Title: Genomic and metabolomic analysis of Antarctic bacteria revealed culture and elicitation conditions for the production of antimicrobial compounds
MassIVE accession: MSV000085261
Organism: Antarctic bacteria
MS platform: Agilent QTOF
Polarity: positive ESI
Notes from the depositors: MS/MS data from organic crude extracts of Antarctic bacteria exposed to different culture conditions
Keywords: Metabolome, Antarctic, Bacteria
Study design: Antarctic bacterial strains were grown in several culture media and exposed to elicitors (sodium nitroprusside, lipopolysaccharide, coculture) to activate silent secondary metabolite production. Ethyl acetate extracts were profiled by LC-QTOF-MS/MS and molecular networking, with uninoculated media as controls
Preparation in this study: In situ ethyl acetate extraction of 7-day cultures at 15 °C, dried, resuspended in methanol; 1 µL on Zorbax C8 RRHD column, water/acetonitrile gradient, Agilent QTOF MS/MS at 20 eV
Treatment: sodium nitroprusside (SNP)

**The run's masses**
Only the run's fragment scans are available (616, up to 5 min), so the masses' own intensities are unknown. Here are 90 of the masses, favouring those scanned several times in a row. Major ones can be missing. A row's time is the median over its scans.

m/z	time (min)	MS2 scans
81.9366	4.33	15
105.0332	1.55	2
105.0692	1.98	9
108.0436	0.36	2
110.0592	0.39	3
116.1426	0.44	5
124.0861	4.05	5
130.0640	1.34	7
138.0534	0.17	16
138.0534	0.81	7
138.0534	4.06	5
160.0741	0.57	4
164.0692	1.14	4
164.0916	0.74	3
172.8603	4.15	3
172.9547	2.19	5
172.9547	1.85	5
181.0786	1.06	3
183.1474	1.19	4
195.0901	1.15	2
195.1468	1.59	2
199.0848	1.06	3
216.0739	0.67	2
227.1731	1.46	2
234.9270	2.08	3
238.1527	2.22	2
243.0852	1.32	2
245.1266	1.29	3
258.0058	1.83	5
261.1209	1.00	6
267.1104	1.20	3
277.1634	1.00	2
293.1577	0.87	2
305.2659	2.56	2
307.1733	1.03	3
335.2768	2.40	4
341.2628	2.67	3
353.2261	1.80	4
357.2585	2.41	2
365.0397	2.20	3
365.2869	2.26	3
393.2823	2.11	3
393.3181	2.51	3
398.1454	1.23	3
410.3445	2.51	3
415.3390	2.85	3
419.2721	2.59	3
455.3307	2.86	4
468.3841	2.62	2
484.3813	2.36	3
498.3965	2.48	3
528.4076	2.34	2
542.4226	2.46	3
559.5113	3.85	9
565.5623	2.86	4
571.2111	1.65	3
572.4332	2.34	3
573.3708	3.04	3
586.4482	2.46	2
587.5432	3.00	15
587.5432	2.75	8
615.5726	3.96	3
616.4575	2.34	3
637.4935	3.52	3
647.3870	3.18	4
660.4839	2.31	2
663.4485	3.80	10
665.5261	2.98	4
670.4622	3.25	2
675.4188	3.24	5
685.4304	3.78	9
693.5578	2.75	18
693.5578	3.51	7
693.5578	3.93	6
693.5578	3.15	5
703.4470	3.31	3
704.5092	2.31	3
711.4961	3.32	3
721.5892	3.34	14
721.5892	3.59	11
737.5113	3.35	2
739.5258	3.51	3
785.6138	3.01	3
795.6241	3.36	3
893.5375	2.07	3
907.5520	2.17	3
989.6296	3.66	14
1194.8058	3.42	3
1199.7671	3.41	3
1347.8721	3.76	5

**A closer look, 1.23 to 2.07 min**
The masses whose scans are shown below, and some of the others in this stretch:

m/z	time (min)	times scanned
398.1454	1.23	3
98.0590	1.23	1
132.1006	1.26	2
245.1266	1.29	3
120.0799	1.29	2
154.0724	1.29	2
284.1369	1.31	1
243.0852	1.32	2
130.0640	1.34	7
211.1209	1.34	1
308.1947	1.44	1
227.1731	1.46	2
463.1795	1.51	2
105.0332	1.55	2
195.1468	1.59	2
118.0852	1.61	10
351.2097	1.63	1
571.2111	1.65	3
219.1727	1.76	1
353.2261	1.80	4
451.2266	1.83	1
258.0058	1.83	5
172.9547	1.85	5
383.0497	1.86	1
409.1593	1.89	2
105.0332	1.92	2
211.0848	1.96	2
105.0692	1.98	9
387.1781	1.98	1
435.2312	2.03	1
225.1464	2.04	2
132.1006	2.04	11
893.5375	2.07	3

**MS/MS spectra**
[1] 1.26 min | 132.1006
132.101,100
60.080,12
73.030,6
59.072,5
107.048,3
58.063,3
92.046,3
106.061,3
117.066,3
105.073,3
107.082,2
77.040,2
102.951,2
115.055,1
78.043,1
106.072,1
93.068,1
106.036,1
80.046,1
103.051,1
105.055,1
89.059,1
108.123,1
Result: Ion C6H14NO2+, likely [M+H]+ of C6H13NO2; structure open.

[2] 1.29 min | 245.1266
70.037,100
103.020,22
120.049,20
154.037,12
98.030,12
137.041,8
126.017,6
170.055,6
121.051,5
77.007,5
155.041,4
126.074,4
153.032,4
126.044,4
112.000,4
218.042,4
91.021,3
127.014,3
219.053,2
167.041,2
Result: Best ion formula, uncertain: C14H17N2O2+. A better scan would help confirm this. Some main peaks are unassigned, so the spectrum may be mixed.

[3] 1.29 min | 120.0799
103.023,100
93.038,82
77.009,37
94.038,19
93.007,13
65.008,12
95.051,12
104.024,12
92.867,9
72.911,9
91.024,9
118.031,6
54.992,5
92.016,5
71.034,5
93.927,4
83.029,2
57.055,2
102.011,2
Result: Best ion formula, uncertain: C8H10N+.

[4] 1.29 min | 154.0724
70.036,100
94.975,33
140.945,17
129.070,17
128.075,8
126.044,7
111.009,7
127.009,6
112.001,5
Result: Best ion formula, uncertain: C5H8N5O+. A better scan would help confirm this.

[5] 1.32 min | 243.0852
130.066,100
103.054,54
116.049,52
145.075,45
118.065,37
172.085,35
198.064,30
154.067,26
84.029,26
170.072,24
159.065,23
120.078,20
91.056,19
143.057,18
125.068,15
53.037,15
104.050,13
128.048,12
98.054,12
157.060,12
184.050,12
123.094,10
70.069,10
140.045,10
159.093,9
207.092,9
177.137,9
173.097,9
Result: Tentatively lumichrome, Cc1cc2nc3[nH]c(=O)[nH]c(=O)c3nc2cc1C (C12H10N4O2, [M+H]+). Likely class: Pteridines and derivatives.
Possible structures for C12H10N4O2 [M+H]+ (probability): lumichrome, Cc1cc2nc3[nH]c(=O)[nH]c(=O)c3nc2cc1C 61% | 6,8-dimethyl-1H-benzo[g]pteridine-2,4-dione, Cc1cc(C)c2nc3c(=O)[nH]c(=O)[nH]c3nc2c1 4% | other 35%
Peak assignments: 103.054 = C8H7+ | 104.050 = C7H6N+ | 116.049 = C8H6N+ | 118.065 = C8H8N+ | 128.048 = C9H6N+ | 130.066 = C9H8N+ | 140.045 = C5H6N3O2+ | 143.057 = C4H7N4O2+ | 145.075 = C9H9N2+ | 159.065 = C8H7N4+ | 159.093 = C10H11N2+ | 172.085 = C10H10N3+ | 184.050 = C10H6N3O+ | 198.064 = C11H8N3O+

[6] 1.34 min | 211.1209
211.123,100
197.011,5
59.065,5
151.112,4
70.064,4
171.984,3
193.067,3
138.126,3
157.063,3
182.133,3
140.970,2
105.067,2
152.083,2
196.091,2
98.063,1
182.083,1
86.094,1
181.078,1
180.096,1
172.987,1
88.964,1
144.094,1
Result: Ion formula C14H15N2+; adduct and structure open. A better scan would help confirm this.

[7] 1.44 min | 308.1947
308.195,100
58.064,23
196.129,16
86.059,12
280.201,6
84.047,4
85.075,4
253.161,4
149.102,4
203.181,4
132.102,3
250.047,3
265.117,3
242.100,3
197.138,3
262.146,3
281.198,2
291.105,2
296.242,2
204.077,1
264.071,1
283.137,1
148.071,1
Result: Ion C16H26N3O3+, likely [M+H]+ of C16H25N3O3; structure open. A better scan would help confirm this.
Peak assignments: 58.064 = C3H8N+ | 85.075 = C4H9N2+ | 86.059 = C4H8NO+ | 132.102 = C6H14NO2+ | 148.071 = C4H10N3O3+ | 203.181 = C15H23+ | 262.146 = C15H20NO3+ | 280.201 = C15H26N3O2+ | 308.195 = C16H26N3O3+ precursor

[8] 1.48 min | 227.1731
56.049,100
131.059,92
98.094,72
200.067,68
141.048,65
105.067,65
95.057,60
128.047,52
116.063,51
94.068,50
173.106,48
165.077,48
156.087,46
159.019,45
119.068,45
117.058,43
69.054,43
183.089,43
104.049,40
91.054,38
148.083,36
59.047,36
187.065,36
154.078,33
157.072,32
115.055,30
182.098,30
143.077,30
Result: Best ion formula, uncertain: C12H23N2O2+. A better scan would help confirm this. Some main peaks are unassigned, so the spectrum may be mixed.

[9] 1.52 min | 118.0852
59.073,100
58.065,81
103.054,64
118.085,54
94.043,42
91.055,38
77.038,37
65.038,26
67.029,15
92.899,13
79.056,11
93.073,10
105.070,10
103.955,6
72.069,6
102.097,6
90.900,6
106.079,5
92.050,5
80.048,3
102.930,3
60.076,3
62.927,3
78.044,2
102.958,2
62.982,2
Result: Ion formula C5H12NO2+; adduct and structure open.

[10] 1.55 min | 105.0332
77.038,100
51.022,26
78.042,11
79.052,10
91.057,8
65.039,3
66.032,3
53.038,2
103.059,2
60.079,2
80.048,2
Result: Best ion formula, uncertain: C7H5O+. A better scan would help confirm this.
Possible structures for C7H4O [M+H]+ (probability): bicyclo[4.1.0]hepta-1,3,5-trien-7-one, O=c1c2ccccc12 11% | C#CC=CC#CC=O (in silico) 4% | other 85%
Peak assignments: 51.022 = C4H3+ | 77.038 = C6H5+

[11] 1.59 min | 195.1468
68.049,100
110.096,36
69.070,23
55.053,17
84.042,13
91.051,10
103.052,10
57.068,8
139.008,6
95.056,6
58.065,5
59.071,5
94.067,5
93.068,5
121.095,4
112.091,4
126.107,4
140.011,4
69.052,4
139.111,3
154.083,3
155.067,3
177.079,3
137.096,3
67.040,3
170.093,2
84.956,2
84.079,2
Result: Best ion formula, uncertain: C11H19N2O+.
Peak assignments: 55.053 = C4H7+ | 57.068 = C4H9+ | 58.065 = C3H8N+ | 68.049 = C4H6N+ | 69.070 = C5H9+ | 103.052 = C8H7+ | 110.096 = C7H12N+

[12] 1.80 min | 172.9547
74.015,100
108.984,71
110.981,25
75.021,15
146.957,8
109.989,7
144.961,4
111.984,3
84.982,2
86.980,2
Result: Best ion formula, uncertain: C7H3Cl2O+.
Possible structures for C7H4Cl2O2 [M+H-H2O]+ (probability): 2,6-dichlorobenzoic acid, O=C(O)c1c(Cl)cccc1Cl 45% | other 55%
Peak assignments: 144.961 = C6H3Cl2+

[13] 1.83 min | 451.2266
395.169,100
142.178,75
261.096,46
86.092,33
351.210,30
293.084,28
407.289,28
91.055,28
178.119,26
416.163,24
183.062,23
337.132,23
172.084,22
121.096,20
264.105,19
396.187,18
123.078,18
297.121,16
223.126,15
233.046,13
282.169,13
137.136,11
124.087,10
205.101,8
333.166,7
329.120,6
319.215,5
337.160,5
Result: Ion C22H36NaO8+, likely [M+Na]+ of C22H36O8; structure open. This ion alone may not settle the call.
Peak assignments: 91.055 = C7H7+ | 123.078 = C6H12NaO+ | 183.062 = C7H12NaO4+ | 205.101 = C16H13+ | 233.046 = C12H9O5+ | 261.096 = C11H17O7+ | 351.210 = C18H32NaO5+ | 395.169 = C18H28NaO8+

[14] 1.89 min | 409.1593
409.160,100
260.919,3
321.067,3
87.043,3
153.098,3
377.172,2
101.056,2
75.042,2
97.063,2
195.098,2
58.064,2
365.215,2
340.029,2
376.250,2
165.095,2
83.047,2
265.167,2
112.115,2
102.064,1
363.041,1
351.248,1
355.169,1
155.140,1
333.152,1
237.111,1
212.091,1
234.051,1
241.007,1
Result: Best ion formula, uncertain: C22H26NaO6+. A better scan would help confirm this.

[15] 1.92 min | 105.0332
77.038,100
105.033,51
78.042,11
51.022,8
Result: Best ion formula, uncertain: C7H5O+. A better scan would help confirm this.
Possible structures for C7H4O [M+H]+ (probability): bicyclo[4.1.0]hepta-1,3,5-trien-7-one, O=c1c2ccccc12 11% | C#CC=CC#CC=O (in silico) 4% | other 85%
Peak assignments: 51.022 = C4H3+ | 77.038 = C6H5+ | 105.033 = C7H5O+ precursor

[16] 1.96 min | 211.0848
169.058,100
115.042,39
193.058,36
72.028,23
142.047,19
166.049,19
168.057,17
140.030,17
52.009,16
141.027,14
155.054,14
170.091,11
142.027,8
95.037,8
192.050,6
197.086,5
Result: Best ion formula, uncertain: C13H11N2O+. A better scan would help confirm this. Some main peaks are unassigned, so the spectrum may be mixed.

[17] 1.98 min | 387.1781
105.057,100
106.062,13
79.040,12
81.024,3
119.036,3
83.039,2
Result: Best ion formula, uncertain: C22H27O6+. A better scan would help confirm this. Some main peaks are unassigned, so the spectrum may be mixed.

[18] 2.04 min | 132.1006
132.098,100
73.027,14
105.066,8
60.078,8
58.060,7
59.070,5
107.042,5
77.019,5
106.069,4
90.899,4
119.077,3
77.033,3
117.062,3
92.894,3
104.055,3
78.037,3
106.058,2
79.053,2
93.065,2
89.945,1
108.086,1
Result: Precursor loses C3H9N to 73.027. Fragments with one fitting formula: 73.027 C3H5O2+. No formula scored well. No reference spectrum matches.

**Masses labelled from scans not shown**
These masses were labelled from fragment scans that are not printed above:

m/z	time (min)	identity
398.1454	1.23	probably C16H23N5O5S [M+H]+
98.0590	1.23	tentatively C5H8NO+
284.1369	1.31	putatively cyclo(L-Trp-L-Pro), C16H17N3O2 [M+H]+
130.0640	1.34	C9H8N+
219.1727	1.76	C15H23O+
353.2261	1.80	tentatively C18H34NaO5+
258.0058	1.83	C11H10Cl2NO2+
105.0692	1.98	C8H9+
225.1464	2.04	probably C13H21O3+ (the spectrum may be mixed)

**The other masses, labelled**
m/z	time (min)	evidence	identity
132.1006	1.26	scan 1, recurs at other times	probably C6H13NO2 [M+H]+ (perhaps background, or a peak's tail)
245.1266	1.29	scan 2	tentatively C14H17N2O2+ (the spectrum may be mixed)
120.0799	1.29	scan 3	tentatively C8H10N+
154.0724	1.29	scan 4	tentatively C5H8N5O+
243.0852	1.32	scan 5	tentatively lumichrome, C12H10N4O2 [M+H]+
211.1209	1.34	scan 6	probably C14H15N2+
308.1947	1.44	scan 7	probably C16H25N3O3 [M+H]+
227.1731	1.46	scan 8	tentatively C12H23N2O2+ (the spectrum may be mixed)
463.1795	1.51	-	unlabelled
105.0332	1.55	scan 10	tentatively C7H5O+
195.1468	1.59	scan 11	tentatively C11H19N2O+
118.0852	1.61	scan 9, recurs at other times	probably C5H12NO2+ (perhaps background, or a peak's tail)
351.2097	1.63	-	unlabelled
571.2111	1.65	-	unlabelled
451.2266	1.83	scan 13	probably C22H36O8 [M+Na]+
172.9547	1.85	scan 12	tentatively C7H3Cl2O+
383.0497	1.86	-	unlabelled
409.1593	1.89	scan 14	tentatively C22H26NaO6+
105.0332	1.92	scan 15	tentatively C7H5O+
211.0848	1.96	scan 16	tentatively C13H11N2O+ (the spectrum may be mixed)
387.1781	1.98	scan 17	tentatively C22H27O6+ (the spectrum may be mixed)
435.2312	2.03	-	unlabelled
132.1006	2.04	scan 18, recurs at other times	unlabelled (perhaps background, or a peak's tail)
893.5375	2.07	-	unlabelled